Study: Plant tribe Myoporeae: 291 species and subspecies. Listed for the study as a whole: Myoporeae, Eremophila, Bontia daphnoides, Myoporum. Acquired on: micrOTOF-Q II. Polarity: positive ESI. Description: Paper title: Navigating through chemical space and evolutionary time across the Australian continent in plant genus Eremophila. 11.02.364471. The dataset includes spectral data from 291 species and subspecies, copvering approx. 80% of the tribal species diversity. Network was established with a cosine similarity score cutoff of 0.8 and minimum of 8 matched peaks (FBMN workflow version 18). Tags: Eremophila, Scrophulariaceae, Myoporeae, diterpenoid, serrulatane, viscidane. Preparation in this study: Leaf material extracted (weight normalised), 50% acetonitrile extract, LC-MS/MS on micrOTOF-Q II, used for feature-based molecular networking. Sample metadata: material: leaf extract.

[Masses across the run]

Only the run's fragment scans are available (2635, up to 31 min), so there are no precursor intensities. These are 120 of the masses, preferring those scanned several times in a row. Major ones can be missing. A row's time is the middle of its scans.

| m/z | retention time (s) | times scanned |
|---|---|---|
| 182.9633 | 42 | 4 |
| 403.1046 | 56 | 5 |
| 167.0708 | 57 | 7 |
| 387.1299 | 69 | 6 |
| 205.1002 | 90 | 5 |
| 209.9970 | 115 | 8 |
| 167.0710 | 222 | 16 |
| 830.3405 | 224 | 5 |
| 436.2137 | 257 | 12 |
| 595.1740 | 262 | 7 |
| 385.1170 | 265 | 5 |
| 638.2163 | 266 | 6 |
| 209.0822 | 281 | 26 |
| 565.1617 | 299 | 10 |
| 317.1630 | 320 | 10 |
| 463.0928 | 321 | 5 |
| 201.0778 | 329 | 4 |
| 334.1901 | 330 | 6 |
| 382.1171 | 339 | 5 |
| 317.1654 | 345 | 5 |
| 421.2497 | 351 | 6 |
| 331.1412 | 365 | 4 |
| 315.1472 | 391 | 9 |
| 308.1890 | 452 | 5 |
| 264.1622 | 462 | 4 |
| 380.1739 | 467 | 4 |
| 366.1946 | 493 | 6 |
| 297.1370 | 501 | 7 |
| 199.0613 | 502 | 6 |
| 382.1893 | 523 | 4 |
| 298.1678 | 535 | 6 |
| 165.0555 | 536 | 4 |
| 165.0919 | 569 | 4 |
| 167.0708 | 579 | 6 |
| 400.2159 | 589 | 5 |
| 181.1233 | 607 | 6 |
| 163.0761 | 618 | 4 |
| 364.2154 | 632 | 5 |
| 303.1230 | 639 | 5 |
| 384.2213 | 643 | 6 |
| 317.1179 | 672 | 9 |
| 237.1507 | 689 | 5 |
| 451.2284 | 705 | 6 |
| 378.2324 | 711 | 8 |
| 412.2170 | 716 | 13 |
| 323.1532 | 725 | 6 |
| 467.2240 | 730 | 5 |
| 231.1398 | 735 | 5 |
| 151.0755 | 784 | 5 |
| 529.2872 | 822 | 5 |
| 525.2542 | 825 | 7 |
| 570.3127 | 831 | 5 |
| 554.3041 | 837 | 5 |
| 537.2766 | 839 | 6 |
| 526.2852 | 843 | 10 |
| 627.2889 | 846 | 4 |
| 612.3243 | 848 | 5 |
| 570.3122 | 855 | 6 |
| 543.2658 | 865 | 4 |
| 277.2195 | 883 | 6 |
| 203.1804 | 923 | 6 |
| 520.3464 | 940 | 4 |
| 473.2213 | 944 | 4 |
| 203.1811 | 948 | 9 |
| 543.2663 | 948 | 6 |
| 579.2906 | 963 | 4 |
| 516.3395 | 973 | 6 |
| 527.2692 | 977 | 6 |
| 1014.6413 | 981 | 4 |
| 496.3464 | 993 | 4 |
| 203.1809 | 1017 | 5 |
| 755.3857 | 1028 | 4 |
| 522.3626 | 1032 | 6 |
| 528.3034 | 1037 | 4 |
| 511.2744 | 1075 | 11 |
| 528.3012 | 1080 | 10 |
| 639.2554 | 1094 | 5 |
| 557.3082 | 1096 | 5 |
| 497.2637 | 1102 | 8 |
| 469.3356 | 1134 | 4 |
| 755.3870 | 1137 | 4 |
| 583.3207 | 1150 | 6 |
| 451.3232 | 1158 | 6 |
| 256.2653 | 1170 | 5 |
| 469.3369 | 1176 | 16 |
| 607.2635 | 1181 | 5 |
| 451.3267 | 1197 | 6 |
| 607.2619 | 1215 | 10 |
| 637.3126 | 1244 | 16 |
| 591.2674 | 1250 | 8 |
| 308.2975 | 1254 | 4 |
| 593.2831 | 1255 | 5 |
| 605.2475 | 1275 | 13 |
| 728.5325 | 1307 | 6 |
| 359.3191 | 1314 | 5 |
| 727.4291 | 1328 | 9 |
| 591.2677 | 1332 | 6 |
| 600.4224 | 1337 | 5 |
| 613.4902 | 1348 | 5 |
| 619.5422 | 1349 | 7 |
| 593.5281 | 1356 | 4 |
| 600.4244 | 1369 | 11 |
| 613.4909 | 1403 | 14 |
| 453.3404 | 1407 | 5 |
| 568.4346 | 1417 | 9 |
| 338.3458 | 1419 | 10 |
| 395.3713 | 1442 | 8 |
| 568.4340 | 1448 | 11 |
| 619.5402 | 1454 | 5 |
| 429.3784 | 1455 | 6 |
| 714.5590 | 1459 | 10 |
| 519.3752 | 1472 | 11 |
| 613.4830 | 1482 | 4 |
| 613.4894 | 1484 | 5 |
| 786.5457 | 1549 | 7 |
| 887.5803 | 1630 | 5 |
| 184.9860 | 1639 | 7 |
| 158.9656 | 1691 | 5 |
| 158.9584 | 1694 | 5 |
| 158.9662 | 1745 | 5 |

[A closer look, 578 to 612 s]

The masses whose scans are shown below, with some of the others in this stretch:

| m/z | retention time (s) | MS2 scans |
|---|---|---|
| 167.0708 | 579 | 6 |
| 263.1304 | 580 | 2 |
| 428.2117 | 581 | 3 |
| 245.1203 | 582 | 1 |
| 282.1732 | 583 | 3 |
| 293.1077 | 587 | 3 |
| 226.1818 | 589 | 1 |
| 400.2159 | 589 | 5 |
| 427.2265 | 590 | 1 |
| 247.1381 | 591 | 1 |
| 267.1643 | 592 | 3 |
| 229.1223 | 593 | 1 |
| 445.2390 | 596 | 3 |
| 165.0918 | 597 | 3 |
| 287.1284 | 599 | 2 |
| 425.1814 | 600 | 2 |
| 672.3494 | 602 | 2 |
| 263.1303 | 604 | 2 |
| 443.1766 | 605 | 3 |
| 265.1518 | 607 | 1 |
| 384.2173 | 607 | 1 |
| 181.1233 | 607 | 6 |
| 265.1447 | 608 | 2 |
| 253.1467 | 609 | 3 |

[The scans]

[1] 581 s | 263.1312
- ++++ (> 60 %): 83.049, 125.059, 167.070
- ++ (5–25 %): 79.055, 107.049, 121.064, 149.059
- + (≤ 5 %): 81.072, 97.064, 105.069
Ion formula C15H19O4+; adduct and structure open. Estimated probability 0.96.
Annotated peaks: 79.055 = C6H7+; 83.049 = C5H7O+; 97.064 = C6H9O+; 105.069 = C8H9+; 107.049 = C7H7O+; 121.064 = C8H9O+; 125.059 = C7H9O2+; 149.059 = C9H9O2+; 167.070 = C9H11O3+ loss of C6H8O

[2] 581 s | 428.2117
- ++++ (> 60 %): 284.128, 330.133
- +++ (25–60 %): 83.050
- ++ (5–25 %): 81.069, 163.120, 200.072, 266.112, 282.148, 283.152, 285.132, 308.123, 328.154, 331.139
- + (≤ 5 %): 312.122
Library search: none. Formula candidates: C24H30NO6+, score 0.25. Mass differences fit C6H10O4 to 282.148.

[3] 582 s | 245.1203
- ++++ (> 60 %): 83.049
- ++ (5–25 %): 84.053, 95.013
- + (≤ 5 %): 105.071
Tentative composition C15H17O3+. Another ion of the same compound would help confirm this. Estimated probability 0.59.
Annotated peaks: 83.049 = C5H7O+; 95.013 = C5H3O2+

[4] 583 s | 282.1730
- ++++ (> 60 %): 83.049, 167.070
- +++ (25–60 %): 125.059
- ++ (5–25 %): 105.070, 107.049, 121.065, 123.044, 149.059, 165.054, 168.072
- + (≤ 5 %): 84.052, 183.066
Ion C15H24NO4+, likely [M+NH4]+ of C15H20O4; structure open. Estimated probability 0.82.
Candidates for C15H20O4 [M+NH4]+, with the chance of each: bis[(1E,3E)-hexa-1,3-dienyl] propanedioate, CCC=CC=COC(=O)CC(=O)OC=CC=CCC 4%; C=C1C(=O)OCC1CC1OC1(C)CC(=O)C=C(C)C 3%; 4-Hydroxydehydromyoporone, CC(C)=CC(=O)CC(C)(O)CCC(=O)c1ccoc1 3%; none of these 90%
Annotated peaks: 83.049 = C5H7O+; 105.070 = C8H9+; 107.049 = C7H7O+; 121.065 = C8H9O+; 123.044 = C7H7O2+; 125.059 = C7H9O2+; 149.059 = C9H9O2+; 165.054 = C9H9O3+; 167.070 = C9H11O3+; 183.066 = C9H11O4+ loss of C6H13N

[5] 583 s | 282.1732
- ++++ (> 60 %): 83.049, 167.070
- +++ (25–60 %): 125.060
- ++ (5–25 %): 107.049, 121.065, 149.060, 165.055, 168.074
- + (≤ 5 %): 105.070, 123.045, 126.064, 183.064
Ion C15H24NO4+, likely [M+NH4]+ of C15H20O4; structure open. Estimated probability 0.82.
Candidates for C15H20O4 [M+NH4]+, with the chance of each: bis[(1E,3E)-hexa-1,3-dienyl] propanedioate, CCC=CC=COC(=O)CC(=O)OC=CC=CCC 4%; C=C1C(=O)OCC1CC1OC1(C)CC(=O)C=C(C)C 3%; 4-Hydroxydehydromyoporone, CC(C)=CC(=O)CC(C)(O)CCC(=O)c1ccoc1 3%; none of these 90%
Annotated peaks: 83.049 = C5H7O+; 105.070 = C8H9+; 107.049 = C7H7O+; 121.065 = C8H9O+; 123.045 = C7H7O2+; 125.060 = C7H9O2+; 149.060 = C9H9O2+; 165.055 = C9H9O3+; 167.070 = C9H11O3+; 183.064 = C9H11O4+ loss of C6H13N

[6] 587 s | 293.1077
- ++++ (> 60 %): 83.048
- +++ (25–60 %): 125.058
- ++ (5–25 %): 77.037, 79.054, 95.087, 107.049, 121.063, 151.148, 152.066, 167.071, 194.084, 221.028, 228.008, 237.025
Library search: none. Formula candidates: C13H17N4O2S+, score 0.26; C12H21O6S+, score 0.10. Small ions: 151.148 C11H19+.

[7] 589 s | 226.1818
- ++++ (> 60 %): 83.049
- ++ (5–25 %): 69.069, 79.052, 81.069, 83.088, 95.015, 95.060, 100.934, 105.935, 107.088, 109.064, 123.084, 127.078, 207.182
Ion formula C13H24NO2+; adduct and structure open. Estimated probability 0.91.
Annotated peaks: 69.069 = C5H9+; 81.069 = C6H9+; 83.049 = C5H7O+; 109.064 = C7H9O+

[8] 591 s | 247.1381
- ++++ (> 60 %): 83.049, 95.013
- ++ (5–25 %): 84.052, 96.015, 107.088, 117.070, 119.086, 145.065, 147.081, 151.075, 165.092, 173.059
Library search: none. Formula candidates: C12H23O3S+, score 0.51. The first would be C12H22O3S as [M+H]+. If C12H23O3S+: peaks explained: 165.092 C10H13O2+, 151.075 C9H11O2+, 147.081 C10H11O+, 119.086 C9H11+, 117.070 C9H9+, 95.013 C5H3O2+, 83.049 C5H7O+.

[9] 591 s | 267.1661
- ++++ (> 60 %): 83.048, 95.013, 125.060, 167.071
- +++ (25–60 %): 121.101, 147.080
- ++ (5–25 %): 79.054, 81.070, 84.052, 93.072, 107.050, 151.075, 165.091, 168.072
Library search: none. Formula: undetermined. Small ions: 81.070 C6H9+.

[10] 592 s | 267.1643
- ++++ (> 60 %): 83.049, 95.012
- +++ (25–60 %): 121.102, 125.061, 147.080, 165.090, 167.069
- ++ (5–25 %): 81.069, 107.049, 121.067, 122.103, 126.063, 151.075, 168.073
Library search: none. Formula: undetermined. Small ions: 121.102 C9H13+.

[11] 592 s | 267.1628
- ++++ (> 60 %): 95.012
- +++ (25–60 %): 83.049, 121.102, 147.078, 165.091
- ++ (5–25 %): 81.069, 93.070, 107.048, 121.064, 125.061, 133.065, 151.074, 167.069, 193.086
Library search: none. Formula candidates: C15H23O4+, score 0.13. Mass differences fit C6H10O4 to 121.102. Small ions: 121.102 C9H13+, 93.070 C7H9+.

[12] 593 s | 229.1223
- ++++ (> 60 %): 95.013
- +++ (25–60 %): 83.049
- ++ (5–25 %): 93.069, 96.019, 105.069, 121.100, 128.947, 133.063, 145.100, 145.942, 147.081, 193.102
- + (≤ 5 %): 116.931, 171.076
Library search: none. Formula candidates: C15H17O2+, score 0.66. If C15H17O2+: fragments: 193.102 C15H13+, 147.081 C10H11O+, 145.100 C11H13+, 133.063 C9H9O+, 121.100 C9H13+, 105.069 C8H9+, 95.013 C5H3O2+, 93.069 C7H9+, 83.049 C5H7O+.

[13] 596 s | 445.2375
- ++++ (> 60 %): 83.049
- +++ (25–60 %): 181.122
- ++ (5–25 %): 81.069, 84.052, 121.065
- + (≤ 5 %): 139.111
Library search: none. Formula: undetermined.

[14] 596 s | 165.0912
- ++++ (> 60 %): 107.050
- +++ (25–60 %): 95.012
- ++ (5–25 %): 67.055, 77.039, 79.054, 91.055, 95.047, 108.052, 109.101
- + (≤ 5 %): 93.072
Tentatively 4-(4-Hydroxyphenyl)butan-2-one, CC(=O)CCc1ccc(O)cc1 (C10H12O2, [M+H]+). Estimated probability 0.65.
Candidates for C10H12O2 [M+H]+, with the chance of each: 4-(4-Hydroxyphenyl)butan-2-one, CC(=O)CCc1ccc(O)cc1 65%; none of these 35%
Annotated peaks: 67.055 = C5H7+ loss of C5H6O2; 77.039 = C6H5+ loss of C4H8O2; 79.054 = C6H7+ loss of C4H6O2; 91.055 = C7H7+ loss of C3H6O2; 95.012 = C5H3O2+ loss of C5H10; 107.050 = C7H7O+ loss of C3H6O; 109.101 = C8H13+ loss of C2O2

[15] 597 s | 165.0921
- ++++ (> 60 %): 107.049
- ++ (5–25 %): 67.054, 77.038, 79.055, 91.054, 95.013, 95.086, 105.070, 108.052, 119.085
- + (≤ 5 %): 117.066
Tentatively 4-(4-Hydroxyphenyl)butan-2-one, CC(=O)CCc1ccc(O)cc1 (C10H12O2, [M+H]+). Estimated probability 0.65.
Candidates for C10H12O2 [M+H]+, with the chance of each: 4-(4-Hydroxyphenyl)butan-2-one, CC(=O)CCc1ccc(O)cc1 65%; none of these 35%
Annotated peaks: 67.054 = C5H7+ loss of C5H6O2; 77.038 = C6H5+ loss of C4H8O2; 79.055 = C6H7+ loss of C4H6O2; 91.054 = C7H7+ loss of C3H6O2; 95.013 = C5H3O2+ loss of C5H10; 95.086 = C7H11+ loss of C3H2O2; 105.070 = C8H9+ loss of C2H4O2; 107.049 = C7H7O+ loss of C3H6O; 119.085 = C9H11+ loss of CH2O2

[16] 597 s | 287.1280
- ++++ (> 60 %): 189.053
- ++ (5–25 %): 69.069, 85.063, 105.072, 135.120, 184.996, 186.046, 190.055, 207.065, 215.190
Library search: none. Formula candidates: C17H19O4+, score 0.47. Small ions: 69.069 C5H9+.

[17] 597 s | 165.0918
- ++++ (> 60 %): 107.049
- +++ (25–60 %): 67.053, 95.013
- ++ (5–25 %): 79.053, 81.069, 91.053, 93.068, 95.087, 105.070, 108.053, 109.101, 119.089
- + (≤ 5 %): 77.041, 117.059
Tentatively 4-(4-Hydroxyphenyl)butan-2-one, CC(=O)CCc1ccc(O)cc1 (C10H12O2, [M+H]+). Estimated probability 0.64.
Candidates for C10H12O2 [M+H]+, with the chance of each: 4-(4-Hydroxyphenyl)butan-2-one, CC(=O)CCc1ccc(O)cc1 64%; none of these 36%
Annotated peaks: 67.053 = C5H7+ loss of C5H6O2; 79.053 = C6H7+ loss of C4H6O2; 81.069 = C6H9+ loss of C4H4O2; 91.053 = C7H7+ loss of C3H6O2; 93.068 = C7H9+ loss of C3H4O2; 95.013 = C5H3O2+ loss of C5H10; 105.070 = C8H9+ loss of C2H4O2; 107.049 = C7H7O+ loss of C3H6O; 109.101 = C8H13+ loss of C2O2

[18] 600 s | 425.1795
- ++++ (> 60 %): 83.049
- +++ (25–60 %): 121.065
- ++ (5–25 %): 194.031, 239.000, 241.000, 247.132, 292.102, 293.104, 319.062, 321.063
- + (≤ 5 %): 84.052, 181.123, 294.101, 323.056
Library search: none. Formula: undetermined.

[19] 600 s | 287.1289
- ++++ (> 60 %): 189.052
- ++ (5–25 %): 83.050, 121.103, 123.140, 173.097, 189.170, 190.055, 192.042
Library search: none. Formula candidates: C17H19O4+, score 0.85. The first would be C17H18O4 as [M+H]+. If C17H19O4+: fragment formulas: 189.052 C11H9O3+, 173.097 C12H13O+, 83.050 C5H7O+.

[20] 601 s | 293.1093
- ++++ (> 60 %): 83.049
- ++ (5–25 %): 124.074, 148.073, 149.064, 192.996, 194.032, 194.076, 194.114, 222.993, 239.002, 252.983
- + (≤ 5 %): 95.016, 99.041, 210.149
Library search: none. Formula candidates: C13H17N4O2S+, score 0.08.

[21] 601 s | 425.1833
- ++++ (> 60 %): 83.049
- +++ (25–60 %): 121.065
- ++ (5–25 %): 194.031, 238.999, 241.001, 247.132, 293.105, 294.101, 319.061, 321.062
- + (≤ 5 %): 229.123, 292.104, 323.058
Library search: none. Formula candidates: C22H25N4O5+, score 0.10.

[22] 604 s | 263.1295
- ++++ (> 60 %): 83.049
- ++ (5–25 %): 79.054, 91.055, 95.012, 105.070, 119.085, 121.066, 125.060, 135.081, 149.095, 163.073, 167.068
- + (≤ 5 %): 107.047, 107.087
Ion C15H19O4+, likely [M+H]+ of C15H18O4; structure open. Estimated probability 0.71.
Annotated peaks: 79.054 = C6H7+; 83.049 = C5H7O+; 91.055 = C7H7+; 95.012 = C5H3O2+; 105.070 = C8H9+; 107.047 = C7H7O+; 119.085 = C9H11+; 121.066 = C8H9O+; 125.060 = C7H9O2+; 135.081 = C9H11O+; 149.095 = C10H13O+; 163.073 = C10H11O2+

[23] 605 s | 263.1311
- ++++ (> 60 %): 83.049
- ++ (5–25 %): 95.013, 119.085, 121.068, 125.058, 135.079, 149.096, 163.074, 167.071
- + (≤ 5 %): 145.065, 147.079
Ion C15H19O4+, likely [M+H]+ of C15H18O4; structure open. Estimated probability 0.71.
Annotated peaks: 83.049 = C5H7O+; 95.013 = C5H3O2+; 119.085 = C9H11+; 135.079 = C9H11O+; 145.065 = C10H9O+; 147.079 = C10H11O+; 149.096 = C10H13O+; 163.074 = C10H11O2+; 167.071 = C9H11O3+ loss of C6H8O

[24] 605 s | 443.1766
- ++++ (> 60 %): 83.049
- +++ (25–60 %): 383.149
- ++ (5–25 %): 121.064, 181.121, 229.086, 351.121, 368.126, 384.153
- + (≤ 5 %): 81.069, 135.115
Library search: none. Formula candidates: C22H27N4O4S+, score 0.25. Mass differences fit C2H4O2 to 383.149.

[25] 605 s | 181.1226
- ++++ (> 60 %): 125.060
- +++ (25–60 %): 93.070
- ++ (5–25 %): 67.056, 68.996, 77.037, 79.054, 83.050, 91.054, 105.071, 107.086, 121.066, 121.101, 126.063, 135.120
Ion C11H17O2+, likely [M+H]+ of C11H16O2; structure open. Estimated probability 0.86.
Annotated peaks: 67.056 = C5H7+; 68.996 = C3HO2+; 77.037 = C6H5+; 79.054 = C6H7+; 83.050 = C5H7O+ loss of C6H10O; 91.054 = C7H7+ loss of C4H10O2; 93.070 = C7H9+ loss of C4H8O2; 105.071 = C8H9+ loss of C3H8O2; 107.086 = C8H11+ loss of C3H6O2; 121.101 = C9H13+ loss of C2H4O2; 125.060 = C7H9O2+ loss of C4H8

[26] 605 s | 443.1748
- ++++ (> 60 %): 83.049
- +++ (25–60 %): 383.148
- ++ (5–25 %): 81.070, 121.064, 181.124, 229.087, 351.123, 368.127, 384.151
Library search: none. Formula candidates: C23H28N2O5P+, score 0.15. Mass differences fit C2H4O2 to 383.148.

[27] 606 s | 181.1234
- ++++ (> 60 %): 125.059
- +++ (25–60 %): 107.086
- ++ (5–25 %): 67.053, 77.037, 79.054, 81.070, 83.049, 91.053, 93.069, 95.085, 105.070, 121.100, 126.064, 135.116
Ion C11H17O2+, likely [M+H]+ of C11H16O2; structure open. Estimated probability 0.90.
Annotated peaks: 67.053 = C5H7+; 79.054 = C6H7+; 81.070 = C6H9+; 83.049 = C5H7O+ loss of C6H10O; 91.053 = C7H7+ loss of C4H10O2; 93.069 = C7H9+ loss of C4H8O2; 95.085 = C7H11+ loss of C4H6O2; 105.070 = C8H9+ loss of C3H8O2; 107.086 = C8H11+ loss of C3H6O2; 121.100 = C9H13+ loss of C2H4O2; 125.059 = C7H9O2+ loss of C4H8; 135.116 = C10H15+ loss of CH2O2

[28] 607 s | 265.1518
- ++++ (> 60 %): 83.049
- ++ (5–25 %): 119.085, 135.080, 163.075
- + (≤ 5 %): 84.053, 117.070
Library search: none. Formula candidates: C9H21N4O5+, score 0.10.

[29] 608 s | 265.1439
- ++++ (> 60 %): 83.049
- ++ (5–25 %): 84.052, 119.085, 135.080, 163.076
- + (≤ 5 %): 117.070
Ion C15H21O4+, likely [M+H]+ of C15H20O4; structure open. Estimated probability 0.84.
Annotated peaks: 83.049 = C5H7O+; 117.070 = C9H9+; 119.085 = C9H11+; 135.080 = C9H11O+; 163.076 = C10H11O2+

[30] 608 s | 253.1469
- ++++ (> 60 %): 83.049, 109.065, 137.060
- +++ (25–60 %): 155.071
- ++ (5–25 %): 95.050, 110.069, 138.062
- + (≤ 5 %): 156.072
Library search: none. Formula candidates: C14H21O4+, score 0.32.

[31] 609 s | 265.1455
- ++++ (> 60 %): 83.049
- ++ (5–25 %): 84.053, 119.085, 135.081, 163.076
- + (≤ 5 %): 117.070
Ion C15H21O4+, likely [M+H]+ of C15H20O4; structure open. Estimated probability 0.84.
Annotated peaks: 83.049 = C5H7O+; 117.070 = C9H9+; 119.085 = C9H11+; 135.081 = C9H11O+; 163.076 = C10H11O2+

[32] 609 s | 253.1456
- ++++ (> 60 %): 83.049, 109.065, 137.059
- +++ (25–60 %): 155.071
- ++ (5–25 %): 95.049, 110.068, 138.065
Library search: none. Formula candidates: C14H21O4+, score 0.69. The first would be C14H20O4 as [M+H]+. If C14H21O4+: fragments: 155.071 C8H11O3+, 137.059 C8H9O2+, 109.065 C7H9O+, 95.049 C6H7O+, 83.049 C5H7O+.

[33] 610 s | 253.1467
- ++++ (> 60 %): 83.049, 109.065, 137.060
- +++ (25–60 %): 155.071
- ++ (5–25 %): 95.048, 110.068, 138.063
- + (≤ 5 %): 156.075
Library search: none. Formula candidates: C14H21O4+, score 0.17.

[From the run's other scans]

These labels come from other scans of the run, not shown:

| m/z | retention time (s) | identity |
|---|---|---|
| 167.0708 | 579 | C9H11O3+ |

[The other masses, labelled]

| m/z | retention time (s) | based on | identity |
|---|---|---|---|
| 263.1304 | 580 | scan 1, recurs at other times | C15H19O4+ (perhaps background, or a peak's tail) |
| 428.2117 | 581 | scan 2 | no label |
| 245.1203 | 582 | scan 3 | tentatively C15H17O3+ |
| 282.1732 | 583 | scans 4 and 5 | probably C15H20O4 [M+NH4]+ |
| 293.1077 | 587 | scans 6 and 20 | no label |
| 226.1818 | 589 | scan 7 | C13H24NO2+ |
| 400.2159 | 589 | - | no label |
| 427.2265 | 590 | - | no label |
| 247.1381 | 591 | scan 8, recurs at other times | no label (perhaps background, or a peak's tail) |
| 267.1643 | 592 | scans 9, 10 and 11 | no label |
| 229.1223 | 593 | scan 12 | no label |
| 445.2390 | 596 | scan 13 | no label |
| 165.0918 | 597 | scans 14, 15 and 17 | tentatively 4-(4-Hydroxyphenyl)butan-2-one, C10H12O2 [M+H]+ |
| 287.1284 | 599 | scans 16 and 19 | no label |
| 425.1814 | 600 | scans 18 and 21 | no label |
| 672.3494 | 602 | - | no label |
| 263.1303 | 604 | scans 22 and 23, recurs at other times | probably C15H18O4 [M+H]+ (perhaps background, or a peak's tail) |
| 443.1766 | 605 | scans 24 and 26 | no label |
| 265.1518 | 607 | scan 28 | no label |
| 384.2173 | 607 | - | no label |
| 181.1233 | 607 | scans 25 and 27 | probably C11H16O2 [M+H]+ |
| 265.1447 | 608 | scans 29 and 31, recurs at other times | probably C15H20O4 [M+H]+ (perhaps background, or a peak's tail) |
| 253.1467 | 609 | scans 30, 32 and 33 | no label |